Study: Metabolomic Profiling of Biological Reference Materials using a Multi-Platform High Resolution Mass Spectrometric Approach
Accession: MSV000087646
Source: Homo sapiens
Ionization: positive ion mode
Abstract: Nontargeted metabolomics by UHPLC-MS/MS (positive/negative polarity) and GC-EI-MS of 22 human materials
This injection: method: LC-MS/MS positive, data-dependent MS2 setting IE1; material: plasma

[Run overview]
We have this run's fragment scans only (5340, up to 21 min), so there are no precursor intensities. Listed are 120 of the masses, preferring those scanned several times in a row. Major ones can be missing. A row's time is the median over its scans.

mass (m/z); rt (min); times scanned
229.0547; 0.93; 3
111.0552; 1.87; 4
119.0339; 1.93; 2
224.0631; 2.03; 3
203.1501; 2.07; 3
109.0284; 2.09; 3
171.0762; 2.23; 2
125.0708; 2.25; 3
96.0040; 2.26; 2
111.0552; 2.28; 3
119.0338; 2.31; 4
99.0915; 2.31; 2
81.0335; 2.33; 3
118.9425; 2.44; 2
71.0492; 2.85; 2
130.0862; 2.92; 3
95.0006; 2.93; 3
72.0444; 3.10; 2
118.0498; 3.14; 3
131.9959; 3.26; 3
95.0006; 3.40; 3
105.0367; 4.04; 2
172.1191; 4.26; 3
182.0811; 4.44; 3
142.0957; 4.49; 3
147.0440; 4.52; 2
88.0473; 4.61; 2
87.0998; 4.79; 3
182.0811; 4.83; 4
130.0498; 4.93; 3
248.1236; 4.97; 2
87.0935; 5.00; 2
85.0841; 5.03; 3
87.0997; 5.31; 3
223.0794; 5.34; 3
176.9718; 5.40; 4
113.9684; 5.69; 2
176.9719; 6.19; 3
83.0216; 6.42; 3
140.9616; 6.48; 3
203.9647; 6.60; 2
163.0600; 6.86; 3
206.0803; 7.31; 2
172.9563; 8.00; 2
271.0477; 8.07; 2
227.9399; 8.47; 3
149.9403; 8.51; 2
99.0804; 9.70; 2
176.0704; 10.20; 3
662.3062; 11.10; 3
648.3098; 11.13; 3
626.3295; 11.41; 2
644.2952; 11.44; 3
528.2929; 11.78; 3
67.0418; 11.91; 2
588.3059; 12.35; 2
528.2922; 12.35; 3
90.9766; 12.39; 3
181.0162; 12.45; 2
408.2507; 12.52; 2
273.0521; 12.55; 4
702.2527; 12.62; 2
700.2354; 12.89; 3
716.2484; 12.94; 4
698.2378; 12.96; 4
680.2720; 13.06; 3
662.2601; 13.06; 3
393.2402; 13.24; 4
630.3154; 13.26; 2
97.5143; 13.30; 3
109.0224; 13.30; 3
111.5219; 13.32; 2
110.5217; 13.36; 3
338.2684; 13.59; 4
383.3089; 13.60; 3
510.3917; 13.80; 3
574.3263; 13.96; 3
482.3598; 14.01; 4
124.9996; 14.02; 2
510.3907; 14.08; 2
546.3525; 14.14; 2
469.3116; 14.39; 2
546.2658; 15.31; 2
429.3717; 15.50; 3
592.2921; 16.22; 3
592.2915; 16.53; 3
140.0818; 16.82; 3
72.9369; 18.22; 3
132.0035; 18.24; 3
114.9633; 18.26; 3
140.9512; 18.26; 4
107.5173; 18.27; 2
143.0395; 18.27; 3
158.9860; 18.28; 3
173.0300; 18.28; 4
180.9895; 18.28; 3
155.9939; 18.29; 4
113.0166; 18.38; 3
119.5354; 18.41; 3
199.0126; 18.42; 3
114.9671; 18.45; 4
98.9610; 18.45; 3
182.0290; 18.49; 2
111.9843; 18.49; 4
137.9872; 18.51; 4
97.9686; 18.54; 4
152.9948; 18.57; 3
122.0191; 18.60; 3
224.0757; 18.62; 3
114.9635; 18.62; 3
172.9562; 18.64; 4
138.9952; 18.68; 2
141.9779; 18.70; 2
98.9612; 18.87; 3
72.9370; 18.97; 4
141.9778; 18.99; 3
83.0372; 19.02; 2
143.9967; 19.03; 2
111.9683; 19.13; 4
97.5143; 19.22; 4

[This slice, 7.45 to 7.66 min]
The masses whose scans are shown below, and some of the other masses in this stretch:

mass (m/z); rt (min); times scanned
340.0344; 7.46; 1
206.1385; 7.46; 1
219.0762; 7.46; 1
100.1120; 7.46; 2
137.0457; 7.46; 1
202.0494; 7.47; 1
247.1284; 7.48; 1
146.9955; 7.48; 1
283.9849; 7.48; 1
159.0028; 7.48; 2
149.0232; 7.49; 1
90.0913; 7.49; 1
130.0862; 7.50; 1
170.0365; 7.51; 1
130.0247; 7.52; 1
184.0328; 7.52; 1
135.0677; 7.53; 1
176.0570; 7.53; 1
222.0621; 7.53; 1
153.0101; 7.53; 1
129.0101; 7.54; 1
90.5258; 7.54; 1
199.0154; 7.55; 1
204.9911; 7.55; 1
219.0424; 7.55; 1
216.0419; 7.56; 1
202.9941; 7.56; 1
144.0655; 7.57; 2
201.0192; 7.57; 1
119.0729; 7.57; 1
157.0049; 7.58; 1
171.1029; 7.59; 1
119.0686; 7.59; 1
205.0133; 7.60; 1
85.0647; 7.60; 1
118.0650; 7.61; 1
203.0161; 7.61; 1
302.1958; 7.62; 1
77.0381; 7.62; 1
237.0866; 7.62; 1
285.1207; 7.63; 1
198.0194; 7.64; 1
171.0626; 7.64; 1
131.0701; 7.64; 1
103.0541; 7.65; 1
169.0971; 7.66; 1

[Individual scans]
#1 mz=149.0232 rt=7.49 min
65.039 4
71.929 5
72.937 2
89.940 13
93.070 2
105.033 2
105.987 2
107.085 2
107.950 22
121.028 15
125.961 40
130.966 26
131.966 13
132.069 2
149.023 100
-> Likely inorganic or metal-containing ion.

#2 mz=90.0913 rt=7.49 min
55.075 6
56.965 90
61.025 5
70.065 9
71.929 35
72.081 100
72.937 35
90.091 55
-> [M+H]+ of C4H11NO; a weak lead is Dimethylethanolamine, CN(C)CCO or something close to it.

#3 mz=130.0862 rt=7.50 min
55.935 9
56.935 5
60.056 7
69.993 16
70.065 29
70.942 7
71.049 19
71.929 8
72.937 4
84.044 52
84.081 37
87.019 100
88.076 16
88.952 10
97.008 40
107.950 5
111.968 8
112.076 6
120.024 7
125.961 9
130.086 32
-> C6H12NO2+; most likely C6H11NO2 as [M+H]+. No structure assigned.

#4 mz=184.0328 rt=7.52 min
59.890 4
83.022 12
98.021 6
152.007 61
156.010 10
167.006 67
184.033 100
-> Tentatively methyl N-(carbamoylcarbamoyl)carbamate, COC(=O)NC(=O)NC(N)=O (C4H7N3O4, [M+Na]+). Likely class: Carboxylic acids and derivatives.
Peak assignments: m/z 98.021 C2H5NNaO2+ loss of C2H2N2O2 | m/z 152.007 C3H3N3NaO3+ loss of CH4O | m/z 167.006 C4H4N2NaO4+ loss of NH3 | m/z 184.033 precursor
Ranked candidates for C4H7N3O4 [M+Na]+: methyl N-(carbamoylcarbamoyl)carbamate, COC(=O)NC(=O)NC(N)=O 55% | not listed 45%

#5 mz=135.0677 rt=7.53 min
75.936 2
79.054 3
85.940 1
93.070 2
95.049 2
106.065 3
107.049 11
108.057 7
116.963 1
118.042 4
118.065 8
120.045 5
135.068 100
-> Losses from the precursor: NH3 to 118.042, HCN to 108.057. Fragments with one fitting formula: 118.065 C8H8N+, 107.049 C7H7O+, 106.065 C7H8N+, 95.049 C6H7O+, 93.070 C7H9+, 79.054 C6H7+. Formula: undetermined. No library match.

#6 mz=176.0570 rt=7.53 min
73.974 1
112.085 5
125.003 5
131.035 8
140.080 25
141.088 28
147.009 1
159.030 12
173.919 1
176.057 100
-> Losses from the precursor: NH3 to 159.030, HCl to 140.080, CH3NO to 131.035. Formula: undetermined. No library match.

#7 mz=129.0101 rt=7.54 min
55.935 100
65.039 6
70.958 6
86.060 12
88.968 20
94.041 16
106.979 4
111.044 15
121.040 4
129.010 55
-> The ion is C6H6ClO+. May be an in-source fragment.

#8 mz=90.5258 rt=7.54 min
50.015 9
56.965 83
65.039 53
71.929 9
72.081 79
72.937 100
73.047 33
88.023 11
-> Formula: undetermined. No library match.

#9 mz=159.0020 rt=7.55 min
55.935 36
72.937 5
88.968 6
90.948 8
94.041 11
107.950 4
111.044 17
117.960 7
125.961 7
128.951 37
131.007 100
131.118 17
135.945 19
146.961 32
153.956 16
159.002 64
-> Losses from the precursor: CO to 131.007. Formula: undetermined. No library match.

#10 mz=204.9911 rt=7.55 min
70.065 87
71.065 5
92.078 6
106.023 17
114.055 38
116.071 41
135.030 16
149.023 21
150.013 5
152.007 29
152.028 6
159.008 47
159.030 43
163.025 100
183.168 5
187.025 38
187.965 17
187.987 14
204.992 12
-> Losses from the precursor: NH3 to 187.965. Formula: undetermined. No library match.

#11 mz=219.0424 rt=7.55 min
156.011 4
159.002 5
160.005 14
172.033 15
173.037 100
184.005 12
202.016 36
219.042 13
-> Probably not a sample metabolite as such: iron adduct ion, FeC6H15N2O3+.

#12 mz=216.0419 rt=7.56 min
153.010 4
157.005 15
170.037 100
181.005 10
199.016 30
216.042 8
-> [M+H]+ of 3-Chlorotyrosine (C9H10ClNO3); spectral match. c1(O)ccc(CC(N)C(=O)O)cc1Cl.
Peak assignments: m/z 153.010 C8H6ClO+ loss of CH5NO2 | m/z 157.005 C7H6ClO2+ loss of C2H5NO | m/z 170.037 C8H9ClNO+ loss of CH2O2 | m/z 181.005 C9H6ClO2+ loss of H2O + NH3 | m/z 199.016 C9H8ClO3+ loss of NH3 | m/z 216.042 precursor

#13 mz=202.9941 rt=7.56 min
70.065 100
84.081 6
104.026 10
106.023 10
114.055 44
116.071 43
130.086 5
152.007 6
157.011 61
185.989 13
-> Formula: undetermined. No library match.

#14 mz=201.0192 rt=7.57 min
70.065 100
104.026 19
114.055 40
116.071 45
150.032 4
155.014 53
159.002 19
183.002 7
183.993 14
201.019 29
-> C5H11Cl2N2O2+; most likely C5H10Cl2N2O2 as [M+H]+. No structure assigned. Likely class: Carboxylic acids and derivatives.
Peak assignments: m/z 70.065 C4H8N+ | m/z 104.026 C4H7ClN+ loss of CH4ClNO2 | m/z 116.071 C5H10NO2+ loss of HCl2N | m/z 150.032 C5H9ClNO2+ loss of H2ClN | m/z 155.014 C4H9Cl2N2+ loss of CH2O2 | m/z 183.993 C5H8Cl2NO2+ loss of NH3 | m/z 201.019 precursor
Ranked candidates for C5H10Cl2N2O2 [M+H]+: 2-amino-5-(dichloroamino)pentanoic acid, NC(CCCN(Cl)Cl)C(=O)O 49% | O=C(O)C(CCCNCl)NCl (in silico) 6% | not listed 45%

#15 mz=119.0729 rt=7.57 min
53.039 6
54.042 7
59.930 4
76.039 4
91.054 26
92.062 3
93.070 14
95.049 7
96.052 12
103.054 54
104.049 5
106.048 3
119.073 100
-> Fragments with one fitting formula: 104.049 C7H6N+, 103.054 C8H7+, 91.054 C7H7+, 53.039 C4H5+. Formula: undetermined. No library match.

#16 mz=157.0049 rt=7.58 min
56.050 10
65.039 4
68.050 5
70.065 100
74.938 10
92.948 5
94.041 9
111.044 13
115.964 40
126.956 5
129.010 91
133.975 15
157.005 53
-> Losses from the precursor: CO to 129.010. Formula: undetermined. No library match.

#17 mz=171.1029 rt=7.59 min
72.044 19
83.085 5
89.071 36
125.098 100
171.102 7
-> Losses from the precursor: CH2O2 to 125.098. Fragments with one fitting formula: 83.085 C6H11+. Formula: undetermined. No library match.

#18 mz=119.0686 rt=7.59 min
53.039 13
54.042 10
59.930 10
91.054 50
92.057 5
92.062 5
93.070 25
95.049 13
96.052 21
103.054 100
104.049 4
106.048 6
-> Formula: undetermined. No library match.

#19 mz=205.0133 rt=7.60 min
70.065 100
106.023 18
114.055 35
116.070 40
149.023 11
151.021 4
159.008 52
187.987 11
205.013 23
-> Losses from the precursor: NH3 to 187.987, CH2O2 to 159.008. Formula: undetermined. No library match.

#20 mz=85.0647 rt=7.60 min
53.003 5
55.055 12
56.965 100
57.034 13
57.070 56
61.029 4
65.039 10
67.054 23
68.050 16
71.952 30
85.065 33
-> C5H9O+; most likely C5H8O as [M+H]+. No structure assigned.

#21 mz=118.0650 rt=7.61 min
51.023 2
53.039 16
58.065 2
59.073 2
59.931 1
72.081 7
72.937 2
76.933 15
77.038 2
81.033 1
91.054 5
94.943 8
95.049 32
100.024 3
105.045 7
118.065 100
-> The ion is C8H8N+.

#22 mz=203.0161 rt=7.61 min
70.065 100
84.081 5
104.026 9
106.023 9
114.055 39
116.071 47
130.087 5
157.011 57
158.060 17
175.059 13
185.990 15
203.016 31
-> C5H11Cl2N2O2+; most likely C5H10Cl2N2O2 as [M+H]+. No structure assigned. Likely class: Carboxylic acids and derivatives. What was isolated is the M+2 isotope of that ion.

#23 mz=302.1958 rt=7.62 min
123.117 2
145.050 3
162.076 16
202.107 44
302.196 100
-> Likely CC1(C)CC(O)CC(C)(C)N1CCOC(=O)CCC(=O)O (C15H27NO5, [M+H]+).
Peak assignments: m/z 123.117 C9H15+ | m/z 145.050 C6H9O4+ (piece *CCOC(=O)CCC(=O)O) | m/z 162.076 C6H12NO4+ | m/z 202.107 C9H16NO4+ | m/z 302.196 precursor
Ranked candidates for C15H27NO5 [M+H]+: CC1(C)CC(O)CC(C)(C)N1CCOC(=O)CCC(=O)O 73% | not listed 27%

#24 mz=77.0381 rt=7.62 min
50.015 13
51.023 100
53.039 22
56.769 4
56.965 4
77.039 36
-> Ion formula probably C6H5+.
Peak assignments: m/z 50.015 C4H2+• | m/z 51.023 C4H3+ loss of C2H2 | m/z 77.039 precursor
Ranked candidates for C6H6O [M+H-H2O]+: Phenol, Oc1ccccc1 56% | not listed 44%

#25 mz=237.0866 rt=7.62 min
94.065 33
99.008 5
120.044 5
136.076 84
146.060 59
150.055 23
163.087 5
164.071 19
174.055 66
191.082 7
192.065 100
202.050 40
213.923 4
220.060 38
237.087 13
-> Putatively Formylkynurenine (C11H12N2O4, [M+H]+): NC(CC(=O)c1ccccc1NC=O)C(=O)O. (Organic oxygen compounds > Organooxygen compounds).
Peak assignments: m/z 94.065 C6H8N+ | m/z 99.008 C4H3O3+ | m/z 120.044 C7H6NO+ (piece *c1ccccc1NC=O) | m/z 136.076 C8H10NO+ | m/z 146.060 C9H8NO+ loss of C2H5NO3 | m/z 150.055 C8H8NO2+ (piece *C(=O)c1ccccc1NC=O) | m/z 163.087 C9H11N2O+ loss of C2H2O3 | m/z 164.071 C9H10NO2+ (piece *CC(=O)c1ccccc1NC=O) | m/z 174.055 C10H8NO2+ loss of CH5NO2 | m/z 191.082 C10H11N2O2+ loss of CH2O2 | m/z 192.065 C10H10NO3+ loss of CH3NO | m/z 202.050 C11H8NO3+ loss of H2O + NH3 | m/z 220.060 C11H10NO4+ loss of NH3 | m/z 237.087 precursor

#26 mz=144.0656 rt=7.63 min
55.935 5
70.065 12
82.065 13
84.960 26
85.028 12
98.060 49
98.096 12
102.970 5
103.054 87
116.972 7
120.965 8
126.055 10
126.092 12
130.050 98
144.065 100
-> The ion is C6H10NO3+.
Peak assignments: m/z 70.065 C4H8N+ loss of C2H2O3 | m/z 82.065 C5H8N+ loss of CH2O3 | m/z 85.028 C4H5O2+ loss of C2H5NO | m/z 98.060 C5H8NO+ loss of CH2O2 | m/z 126.055 C6H8NO2+ loss of H2O | m/z 130.050 C5H8NO3+ loss of CH2 | m/z 144.065 precursor

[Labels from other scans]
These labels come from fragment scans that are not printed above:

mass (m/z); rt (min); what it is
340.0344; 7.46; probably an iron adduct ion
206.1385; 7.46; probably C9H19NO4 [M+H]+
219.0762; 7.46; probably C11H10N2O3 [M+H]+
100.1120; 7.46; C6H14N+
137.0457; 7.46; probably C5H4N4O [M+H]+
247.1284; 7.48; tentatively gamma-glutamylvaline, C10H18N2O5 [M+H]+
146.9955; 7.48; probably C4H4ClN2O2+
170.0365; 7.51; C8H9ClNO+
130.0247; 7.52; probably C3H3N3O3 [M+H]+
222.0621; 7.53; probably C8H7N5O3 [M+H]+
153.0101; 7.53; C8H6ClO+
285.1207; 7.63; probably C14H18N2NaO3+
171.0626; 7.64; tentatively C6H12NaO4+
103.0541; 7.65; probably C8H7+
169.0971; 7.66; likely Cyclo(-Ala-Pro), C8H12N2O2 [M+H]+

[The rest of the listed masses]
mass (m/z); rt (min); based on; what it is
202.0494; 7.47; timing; probably [M+H-NH3]+ of the molecule that gives 219.0762 (C11H10N2O3)
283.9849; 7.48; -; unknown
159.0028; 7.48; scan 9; unknown
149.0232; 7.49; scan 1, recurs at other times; probably an inorganic or metal-containing ion (perhaps background, or a peak's tail)
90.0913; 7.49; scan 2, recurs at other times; tentatively Dimethylethanolamine or an isomer, C4H11NO [M+H]+ (perhaps background, or a peak's tail)
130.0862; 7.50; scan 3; probably C6H11NO2 [M+H]+
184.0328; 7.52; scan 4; tentatively methyl N-(carbamoylcarbamoyl)carbamate, C4H7N3O4 [M+Na]+
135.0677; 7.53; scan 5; unknown
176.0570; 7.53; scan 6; unknown
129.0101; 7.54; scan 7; probably C6H6ClO+
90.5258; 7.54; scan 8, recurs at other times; unknown (perhaps background, or a peak's tail)
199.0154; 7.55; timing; probably [M+H-NH3]+ of the molecule that gives 216.0419 (putatively 3-Chlorotyrosine)
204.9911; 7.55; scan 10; unknown
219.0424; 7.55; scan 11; probably an iron adduct ion
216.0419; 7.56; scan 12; putatively 3-Chlorotyrosine, C9H10ClNO3 [M+H]+
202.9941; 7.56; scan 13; unknown
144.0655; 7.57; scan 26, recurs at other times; C6H10NO3+ (perhaps background, or a peak's tail)
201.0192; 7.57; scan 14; probably C5H10Cl2N2O2 [M+H]+
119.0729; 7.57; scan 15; unknown
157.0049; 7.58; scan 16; unknown
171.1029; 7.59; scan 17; unknown
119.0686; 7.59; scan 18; unknown
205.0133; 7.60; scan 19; unknown
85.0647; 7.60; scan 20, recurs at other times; probably C5H8O [M+H]+ (perhaps background, or a peak's tail)
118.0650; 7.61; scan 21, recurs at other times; probably C8H8N+ (perhaps background, or a peak's tail)
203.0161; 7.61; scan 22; perhaps an isotope peak of C5H11Cl2N2O2+
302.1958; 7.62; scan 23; likely CC1(C)CC(O)CC(C)(C)N1CCOC(=O)CCC(=O)O, C15H27NO5 [M+H]+, usually a lab contaminant
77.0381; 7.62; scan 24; tentatively C6H5+
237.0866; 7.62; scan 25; putatively Formylkynurenine, C11H12N2O4 [M+H]+
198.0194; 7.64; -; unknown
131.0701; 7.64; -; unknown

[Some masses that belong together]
- At 7.46 min, 2 masses probably come from one molecule, C11H10N2O3: 219.0762 [M+H]+ and 202.0494 [M+H-NH3]+.
- At 7.56 min, 2 masses probably come from one molecule, putatively 3-Chlorotyrosine (C9H10ClNO3): 216.0419 [M+H]+ and 199.0154 [M+H-NH3]+.